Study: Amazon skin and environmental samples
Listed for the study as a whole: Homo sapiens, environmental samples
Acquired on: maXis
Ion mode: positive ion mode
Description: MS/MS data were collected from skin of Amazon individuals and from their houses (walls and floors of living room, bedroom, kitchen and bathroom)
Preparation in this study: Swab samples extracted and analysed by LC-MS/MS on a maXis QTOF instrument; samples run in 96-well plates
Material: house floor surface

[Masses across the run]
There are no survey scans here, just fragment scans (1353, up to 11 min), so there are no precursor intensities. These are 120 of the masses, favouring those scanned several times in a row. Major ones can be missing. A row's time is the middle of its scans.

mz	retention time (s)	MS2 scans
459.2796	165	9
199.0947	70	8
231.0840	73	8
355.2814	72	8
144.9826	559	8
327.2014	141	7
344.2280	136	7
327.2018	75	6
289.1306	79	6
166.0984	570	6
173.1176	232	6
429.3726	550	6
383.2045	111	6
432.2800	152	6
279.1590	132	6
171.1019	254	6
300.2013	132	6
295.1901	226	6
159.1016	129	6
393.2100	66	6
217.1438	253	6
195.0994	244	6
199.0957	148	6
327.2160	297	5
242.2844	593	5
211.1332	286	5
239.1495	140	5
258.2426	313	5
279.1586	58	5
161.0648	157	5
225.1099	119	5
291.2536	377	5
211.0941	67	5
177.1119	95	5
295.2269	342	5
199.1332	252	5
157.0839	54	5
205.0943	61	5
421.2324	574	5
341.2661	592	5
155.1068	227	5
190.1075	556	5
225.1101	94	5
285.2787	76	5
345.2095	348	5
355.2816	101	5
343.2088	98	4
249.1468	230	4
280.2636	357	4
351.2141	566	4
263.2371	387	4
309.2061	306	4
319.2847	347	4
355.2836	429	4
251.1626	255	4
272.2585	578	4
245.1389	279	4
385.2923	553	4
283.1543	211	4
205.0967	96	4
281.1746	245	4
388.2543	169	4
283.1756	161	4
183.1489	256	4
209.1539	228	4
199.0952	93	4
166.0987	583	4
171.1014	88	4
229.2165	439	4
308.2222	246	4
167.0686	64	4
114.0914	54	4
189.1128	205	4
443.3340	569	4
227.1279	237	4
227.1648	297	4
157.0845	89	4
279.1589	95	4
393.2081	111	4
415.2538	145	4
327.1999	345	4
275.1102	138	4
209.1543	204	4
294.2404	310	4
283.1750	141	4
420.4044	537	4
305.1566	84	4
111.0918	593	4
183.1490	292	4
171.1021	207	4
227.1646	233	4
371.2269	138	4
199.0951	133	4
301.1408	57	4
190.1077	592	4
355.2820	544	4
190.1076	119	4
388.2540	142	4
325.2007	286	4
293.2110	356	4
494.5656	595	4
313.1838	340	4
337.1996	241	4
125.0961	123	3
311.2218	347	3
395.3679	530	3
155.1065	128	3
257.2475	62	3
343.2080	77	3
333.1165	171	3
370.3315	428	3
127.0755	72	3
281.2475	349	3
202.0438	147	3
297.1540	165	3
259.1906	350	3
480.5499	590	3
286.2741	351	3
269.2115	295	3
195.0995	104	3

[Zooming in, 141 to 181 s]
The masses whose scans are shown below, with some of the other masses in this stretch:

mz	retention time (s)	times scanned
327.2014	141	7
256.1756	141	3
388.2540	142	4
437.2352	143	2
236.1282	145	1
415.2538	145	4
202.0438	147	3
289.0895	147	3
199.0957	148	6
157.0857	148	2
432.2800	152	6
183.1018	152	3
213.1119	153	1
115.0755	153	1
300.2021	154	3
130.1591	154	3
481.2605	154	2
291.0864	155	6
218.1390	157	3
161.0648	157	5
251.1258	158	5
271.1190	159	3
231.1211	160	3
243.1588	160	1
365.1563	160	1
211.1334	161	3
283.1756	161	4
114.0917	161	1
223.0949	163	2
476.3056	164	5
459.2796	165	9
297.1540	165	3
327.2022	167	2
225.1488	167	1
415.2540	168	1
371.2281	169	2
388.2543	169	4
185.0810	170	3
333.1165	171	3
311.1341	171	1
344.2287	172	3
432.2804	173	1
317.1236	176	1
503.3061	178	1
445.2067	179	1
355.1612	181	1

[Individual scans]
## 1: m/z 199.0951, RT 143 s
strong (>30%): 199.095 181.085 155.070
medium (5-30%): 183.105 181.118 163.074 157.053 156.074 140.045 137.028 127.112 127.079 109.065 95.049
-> Ion formula probably C8H16NaO4+. This scan alone may not settle the call.

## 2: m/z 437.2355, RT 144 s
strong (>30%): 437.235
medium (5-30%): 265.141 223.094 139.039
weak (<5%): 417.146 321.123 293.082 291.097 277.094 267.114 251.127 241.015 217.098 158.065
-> Ion formula probably C18H38NaO10+. Another ion of the same compound would help confirm this.

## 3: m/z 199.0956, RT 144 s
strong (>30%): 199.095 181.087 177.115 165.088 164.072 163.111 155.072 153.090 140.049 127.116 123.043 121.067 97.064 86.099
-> Mass differences fit CH2O2 to 153.090. Formula: undetermined. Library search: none.

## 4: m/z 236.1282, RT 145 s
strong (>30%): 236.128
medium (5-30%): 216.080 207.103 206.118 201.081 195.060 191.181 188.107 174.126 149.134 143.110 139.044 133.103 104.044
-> Ion formula probably C13H18NO3+.

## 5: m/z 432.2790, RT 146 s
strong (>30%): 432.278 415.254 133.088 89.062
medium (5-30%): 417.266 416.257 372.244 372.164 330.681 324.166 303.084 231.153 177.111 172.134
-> Ion formula probably C18H42NO10+. This spectrum alone may not be enough to confirm it.

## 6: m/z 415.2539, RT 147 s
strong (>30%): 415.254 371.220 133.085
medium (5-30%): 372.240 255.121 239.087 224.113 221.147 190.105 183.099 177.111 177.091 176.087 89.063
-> Formula: undetermined. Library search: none.

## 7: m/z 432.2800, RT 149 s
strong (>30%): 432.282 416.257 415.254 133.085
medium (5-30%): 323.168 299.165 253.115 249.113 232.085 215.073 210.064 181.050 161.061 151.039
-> Ion formula probably C18H42NO10+. Another ion of the same compound would help confirm this. Some main peaks are unassigned, so the spectrum may be mixed.

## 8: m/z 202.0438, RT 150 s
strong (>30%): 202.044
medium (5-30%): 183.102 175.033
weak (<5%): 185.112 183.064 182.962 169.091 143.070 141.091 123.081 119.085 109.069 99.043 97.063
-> Tentatively Thiabendazole, c1ccc2[nH]c(-c3cscn3)nc2c1 (C10H7N3S, [M+H]+).

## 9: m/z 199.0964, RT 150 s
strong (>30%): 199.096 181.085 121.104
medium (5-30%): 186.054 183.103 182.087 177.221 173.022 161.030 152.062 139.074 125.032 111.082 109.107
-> Ion formula C10H15O4+; adduct and structure open. Some main peaks are unassigned, so the spectrum may be mixed.

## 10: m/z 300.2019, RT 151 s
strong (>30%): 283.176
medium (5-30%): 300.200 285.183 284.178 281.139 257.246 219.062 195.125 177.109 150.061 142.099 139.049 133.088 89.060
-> Mass differences fit NH3 to 283.176. Low-mass fragments fit 89.060 C4H9O2+. Formula: undetermined. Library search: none.

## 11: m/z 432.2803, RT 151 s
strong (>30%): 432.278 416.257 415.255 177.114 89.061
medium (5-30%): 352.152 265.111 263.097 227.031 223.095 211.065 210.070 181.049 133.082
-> Ion formula probably C18H42NO10+. This scan alone may not settle the call.

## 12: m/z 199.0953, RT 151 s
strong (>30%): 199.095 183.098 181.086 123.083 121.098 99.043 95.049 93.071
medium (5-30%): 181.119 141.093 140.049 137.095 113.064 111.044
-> Low-mass fragments fit 111.044 C6H7O2+. Formula: undetermined. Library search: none.

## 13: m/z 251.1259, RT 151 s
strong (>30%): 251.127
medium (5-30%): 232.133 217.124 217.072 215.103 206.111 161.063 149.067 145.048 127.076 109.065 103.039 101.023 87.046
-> Ion formula probably C12H20NaO4+. This scan alone may not settle the call.

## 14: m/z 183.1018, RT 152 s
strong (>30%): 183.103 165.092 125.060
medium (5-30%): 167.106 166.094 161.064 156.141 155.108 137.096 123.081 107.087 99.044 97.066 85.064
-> Ion C10H15O3+, likely [M+H]+ of C10H14O3; structure open. This scan alone may not settle the call.
Candidates for C10H14O3 [M+H]+, with the chance of each: Ramulosin, CC1CC2CCCC(O)=C2C(=O)O1: 13% | Salinilactone A, CCCCC(=O)C12CC1COC2=O: 4% | none of these: 83%
Peak assignments: m/z 85.064 C5H9O+ (C5H6O2 lost) | m/z 99.044 C5H7O2+ (C5H8O lost) | m/z 123.081 C8H11O+ (C2H4O2 lost) | m/z 125.060 C7H9O2+ (C3H6O lost) | m/z 137.096 C9H13O+ (CH2O2 lost) | m/z 165.092 C10H13O2+ (H2O lost) | m/z 183.103 precursor

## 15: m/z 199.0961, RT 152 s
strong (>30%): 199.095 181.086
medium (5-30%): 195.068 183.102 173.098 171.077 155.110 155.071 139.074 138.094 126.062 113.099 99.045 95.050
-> Ion formula probably C10H15O4+.

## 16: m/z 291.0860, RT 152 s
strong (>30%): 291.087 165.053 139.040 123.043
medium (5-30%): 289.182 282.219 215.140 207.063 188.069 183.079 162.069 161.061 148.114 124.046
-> Ion formula C15H15O6+; adduct and structure open. This scan alone may not settle the call. Some main peaks are unassigned, so the spectrum may be mixed.

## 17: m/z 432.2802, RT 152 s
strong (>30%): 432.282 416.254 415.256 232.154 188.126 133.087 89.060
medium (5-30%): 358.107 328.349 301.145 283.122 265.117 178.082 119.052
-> Ion formula probably C18H42NO10+. This scan alone may not settle the call. Some main peaks are unassigned, so the spectrum may be mixed.

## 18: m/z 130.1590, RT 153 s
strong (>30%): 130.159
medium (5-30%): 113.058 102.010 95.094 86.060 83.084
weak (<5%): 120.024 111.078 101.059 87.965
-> Ion formula probably C8H20N+.

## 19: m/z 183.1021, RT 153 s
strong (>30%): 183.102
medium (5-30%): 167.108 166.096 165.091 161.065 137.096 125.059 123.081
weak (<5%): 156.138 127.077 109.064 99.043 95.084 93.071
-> Ion C10H15O3+, likely [M+H]+ of C10H14O3; structure open.
Peak assignments: m/z 93.071 C7H9+ (C3H6O3 lost) | m/z 99.043 C5H7O2+ (C5H8O lost) | m/z 109.064 C7H9O+ (C3H6O2 lost) | m/z 123.081 C8H11O+ (C2H4O2 lost) | m/z 125.059 C7H9O2+ (C3H6O lost) | m/z 137.096 C9H13O+ (CH2O2 lost) | m/z 165.091 C10H13O2+ (H2O lost) | m/z 183.102 precursor

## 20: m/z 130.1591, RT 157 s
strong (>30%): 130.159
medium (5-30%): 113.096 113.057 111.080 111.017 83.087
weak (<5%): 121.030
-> Ion formula probably C8H20N+.

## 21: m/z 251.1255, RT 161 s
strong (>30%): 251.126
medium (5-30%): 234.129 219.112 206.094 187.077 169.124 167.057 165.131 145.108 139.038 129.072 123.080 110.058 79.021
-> Ion formula probably C12H20NaO4+. This scan alone may not settle the call.

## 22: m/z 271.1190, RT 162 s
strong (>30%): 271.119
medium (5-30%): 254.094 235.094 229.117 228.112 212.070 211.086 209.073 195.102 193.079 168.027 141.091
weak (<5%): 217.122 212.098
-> Mass differences fit HNCO to 228.112. Formula: undetermined. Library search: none.

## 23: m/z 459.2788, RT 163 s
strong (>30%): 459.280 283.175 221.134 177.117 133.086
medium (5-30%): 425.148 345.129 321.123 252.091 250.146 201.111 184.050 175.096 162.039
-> Ion formula probably C20H43O11+. This scan alone may not settle the call.

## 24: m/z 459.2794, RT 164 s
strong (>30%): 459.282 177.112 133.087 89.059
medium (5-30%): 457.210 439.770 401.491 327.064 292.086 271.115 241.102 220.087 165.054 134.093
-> Likely decaethylene glycol, OCCOCCOCCOCCOCCOCCOCCOCCOCCOCCO (C20H42O11, [M+H]+).

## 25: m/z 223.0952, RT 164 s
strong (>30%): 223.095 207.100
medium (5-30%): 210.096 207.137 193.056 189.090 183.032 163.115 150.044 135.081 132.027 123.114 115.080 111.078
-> Ion formula probably C10H16NaO4+. This scan alone may not settle the call.

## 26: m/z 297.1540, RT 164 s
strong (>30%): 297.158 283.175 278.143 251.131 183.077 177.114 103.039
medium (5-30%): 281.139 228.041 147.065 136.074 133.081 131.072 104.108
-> Low-mass fragments fit 104.108 C5H14NO+, 103.039 C4H7O3+. Commonly read as 104.108 (choline), though other structures fit. Formula: undetermined. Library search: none.

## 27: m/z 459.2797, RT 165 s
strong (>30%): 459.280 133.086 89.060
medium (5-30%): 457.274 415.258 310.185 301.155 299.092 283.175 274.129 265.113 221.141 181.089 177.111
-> Likely decaethylene glycol, OCCOCCOCCOCCOCCOCCOCCOCCOCCOCCO (C20H42O11, [M+H]+).

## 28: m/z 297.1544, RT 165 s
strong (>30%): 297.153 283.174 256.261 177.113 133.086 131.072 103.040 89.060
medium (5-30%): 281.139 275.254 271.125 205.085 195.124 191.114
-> Low-mass fragments fit 103.040 C4H7O3+, 89.060 C4H9O2+. Commonly read as 89.060 (polyethylene glycol unit), though other structures fit. Formula: undetermined. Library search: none.

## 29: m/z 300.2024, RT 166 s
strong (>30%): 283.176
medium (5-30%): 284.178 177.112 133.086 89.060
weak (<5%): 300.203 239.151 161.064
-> Ion formula probably C12H30NO7+. Another ion of the same compound would help confirm this.
Peak assignments: m/z 89.060 C4H9O2+ | m/z 133.086 C6H13O3+ | m/z 283.176 C12H27O7+ (NH3 lost) | m/z 300.203 precursor

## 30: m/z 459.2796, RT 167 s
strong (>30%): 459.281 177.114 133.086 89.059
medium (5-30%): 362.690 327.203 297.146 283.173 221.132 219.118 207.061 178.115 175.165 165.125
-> Likely decaethylene glycol, OCCOCCOCCOCCOCCOCCOCCOCCOCCOCCO (C20H42O11, [M+H]+).

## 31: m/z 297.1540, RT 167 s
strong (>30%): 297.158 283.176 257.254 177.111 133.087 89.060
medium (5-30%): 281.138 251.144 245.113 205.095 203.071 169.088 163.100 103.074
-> Low-mass fragments fit 133.087 C6H13O3+, 89.060 C4H9O2+. Commonly read as 133.087 (polyethylene glycol unit), 89.060 (polyethylene glycol unit), though other structures fit. Formula: undetermined. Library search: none.

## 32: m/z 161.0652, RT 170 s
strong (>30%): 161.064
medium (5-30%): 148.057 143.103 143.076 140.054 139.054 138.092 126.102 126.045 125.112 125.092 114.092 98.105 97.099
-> Formula: undetermined. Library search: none.

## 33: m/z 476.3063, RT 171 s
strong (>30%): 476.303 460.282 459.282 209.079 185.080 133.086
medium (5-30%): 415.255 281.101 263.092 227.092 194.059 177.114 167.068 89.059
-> Comes out with scan 24, and together they fit one molecule, C20H42O11, as [M+H]+ there and [M+NH4]+ here. Tentatively decaethylene glycol, OCCOCCOCCOCCOCCOCCOCCOCCOCCOCCO (C20H42O11, [M+NH4]+).
Candidates for C20H42O11 [M+NH4]+, with the chance of each: decaethylene glycol, OCCOCCOCCOCCOCCOCCOCCOCCOCCOCCO: 63% | none of these: 37%
Peak assignments: m/z 89.059 C4H9O2+ | m/z 133.086 C6H13O3+ | m/z 177.114 C11H15NO+• | m/z 185.080 C9H13O4+ | m/z 194.059 C10H10O4+• | m/z 227.092 C11H15O5+ | m/z 415.255 C18H39O10+ (C2H7NO lost) | m/z 459.282 C20H43O11+ (NH3 lost) | m/z 476.303 precursor

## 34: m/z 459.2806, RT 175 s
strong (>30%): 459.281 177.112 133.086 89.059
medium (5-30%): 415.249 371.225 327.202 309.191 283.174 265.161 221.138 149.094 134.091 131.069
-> [M+H]+ of C20H42O11. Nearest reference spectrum decaethylene glycol, OCCOCCOCCOCCOCCOCCOCCOCCOCCOCCO; the fit is partial, so an isomer is as likely.
Peak assignments: m/z 89.059 C4H9O2+ | m/z 133.086 C6H13O3+ | m/z 177.112 C8H17O4+ | m/z 221.138 C10H21O5+ | m/z 283.174 C12H27O7+ (C8H16O4 lost) | m/z 309.191 C14H29O7+ (C6H14O4 lost) | m/z 327.202 C14H31O8+ (C6H12O3 lost) | m/z 371.225 C16H35O9+ (C4H8O2 lost) | m/z 459.281 precursor

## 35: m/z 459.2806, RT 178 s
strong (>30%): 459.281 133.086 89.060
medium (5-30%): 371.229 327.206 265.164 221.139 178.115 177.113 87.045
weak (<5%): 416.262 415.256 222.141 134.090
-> Putatively decaethylene glycol (C20H42O11, [M+H]+): OCCOCCOCCOCCOCCOCCOCCOCCOCCOCCO Isomers are not excluded.
Peak assignments: m/z 89.060 C4H9O2+ | m/z 133.086 C6H13O3+ | m/z 177.113 C8H17O4+ | m/z 221.139 C10H21O5+ | m/z 265.164 C12H25O6+ (C8H18O5 lost) | m/z 371.229 C16H35O9+ (C4H8O2 lost) | m/z 415.256 C18H39O10+ (C2H4O lost) | m/z 459.281 precursor

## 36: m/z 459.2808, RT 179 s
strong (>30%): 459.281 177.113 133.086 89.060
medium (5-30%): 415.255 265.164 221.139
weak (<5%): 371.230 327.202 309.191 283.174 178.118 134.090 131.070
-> Level 2: decaethylene glycol | C20H42O11 | [M+H]+ | OCCOCCOCCOCCOCCOCCOCCOCCOCCOCCO.
Peak assignments: m/z 89.060 C4H9O2+ | m/z 131.070 C6H11O3+ | m/z 133.086 C6H13O3+ | m/z 177.113 C8H17O4+ | m/z 221.139 C10H21O5+ | m/z 265.164 C12H25O6+ (C8H18O5 lost) | m/z 283.174 C12H27O7+ (C8H16O4 lost) | m/z 309.191 C14H29O7+ (C6H14O4 lost) | m/z 327.202 C14H31O8+ (C6H12O3 lost) | m/z 415.255 C18H39O10+ (C2H4O lost) | m/z 459.281 precursor

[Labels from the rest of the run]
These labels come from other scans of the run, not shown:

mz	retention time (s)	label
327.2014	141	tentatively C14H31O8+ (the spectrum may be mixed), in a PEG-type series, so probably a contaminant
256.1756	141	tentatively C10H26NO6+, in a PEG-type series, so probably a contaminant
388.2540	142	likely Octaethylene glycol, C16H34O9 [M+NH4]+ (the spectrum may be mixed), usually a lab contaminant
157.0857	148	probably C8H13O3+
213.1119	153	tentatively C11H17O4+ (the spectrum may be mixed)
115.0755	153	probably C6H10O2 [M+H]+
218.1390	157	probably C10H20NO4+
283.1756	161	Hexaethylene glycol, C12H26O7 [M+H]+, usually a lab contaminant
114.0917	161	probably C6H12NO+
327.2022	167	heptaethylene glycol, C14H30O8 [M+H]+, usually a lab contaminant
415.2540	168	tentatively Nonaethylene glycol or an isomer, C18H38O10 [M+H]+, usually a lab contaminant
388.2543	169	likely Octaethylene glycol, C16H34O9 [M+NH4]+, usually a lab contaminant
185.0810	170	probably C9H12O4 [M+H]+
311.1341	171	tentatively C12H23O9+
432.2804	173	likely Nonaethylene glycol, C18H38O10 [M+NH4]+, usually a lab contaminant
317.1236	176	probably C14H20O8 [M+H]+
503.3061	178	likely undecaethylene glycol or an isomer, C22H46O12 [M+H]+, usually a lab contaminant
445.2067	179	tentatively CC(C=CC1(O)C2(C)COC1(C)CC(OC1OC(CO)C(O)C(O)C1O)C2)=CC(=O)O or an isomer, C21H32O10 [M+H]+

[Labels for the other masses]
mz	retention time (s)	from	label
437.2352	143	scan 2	tentatively C18H38NaO10+
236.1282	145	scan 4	tentatively C13H18NO3+
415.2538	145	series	probably an ethoxylated polymer, in a series with steps of C2H4O
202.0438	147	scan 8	tentatively Thiabendazole, C10H7N3S [M+H]+
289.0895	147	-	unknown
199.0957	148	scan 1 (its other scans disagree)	tentatively C8H16NaO4+
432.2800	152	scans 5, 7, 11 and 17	tentatively C18H42NO10+, in a PEG-type series, so probably a contaminant
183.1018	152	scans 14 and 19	probably C10H14O3 [M+H]+
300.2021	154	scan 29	tentatively C12H30NO7+, in a PEG-type series, so probably a contaminant
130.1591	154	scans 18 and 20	tentatively C8H20N+
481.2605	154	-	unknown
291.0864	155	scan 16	probably C15H15O6+ (the spectrum may be mixed)
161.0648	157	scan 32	unknown
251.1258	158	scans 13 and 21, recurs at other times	tentatively C12H20NaO4+ (perhaps background, or a peak's tail)
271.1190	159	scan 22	unknown
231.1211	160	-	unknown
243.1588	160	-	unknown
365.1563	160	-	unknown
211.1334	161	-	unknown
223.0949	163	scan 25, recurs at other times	tentatively C10H16NaO4+ (perhaps background, or a peak's tail)
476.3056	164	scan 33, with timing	probably [M+NH4]+ of the molecule that gives 459.2796 (likely decaethylene glycol), usually a lab contaminant
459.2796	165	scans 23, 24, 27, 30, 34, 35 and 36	likely decaethylene glycol, C20H42O11 [M+H]+, usually a lab contaminant
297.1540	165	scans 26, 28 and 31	unknown
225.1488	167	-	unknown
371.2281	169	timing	probably [M+H]+ of the molecule that gives 388.2543 (likely Octaethylene glycol), usually a lab contaminant
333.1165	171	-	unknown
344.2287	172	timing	probably [M+NH4]+ of the molecule that gives 327.2022 (heptaethylene glycol), usually a lab contaminant
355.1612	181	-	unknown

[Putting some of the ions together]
- At 165 s, 2 masses probably come from one molecule, likely decaethylene glycol (C20H42O11), usually a lab contaminant: 459.2796 [M+H]+ and 476.3056 [M+NH4]+.
- At 167 s, 2 masses probably come from one molecule, heptaethylene glycol (C14H30O8), usually a lab contaminant: 327.2022 [M+H]+ and 344.2287 [M+NH4]+.
- At 169 s, 2 masses probably come from one molecule, likely Octaethylene glycol (C16H34O9), usually a lab contaminant: 388.2543 [M+NH4]+ and 371.2281 [M+H]+.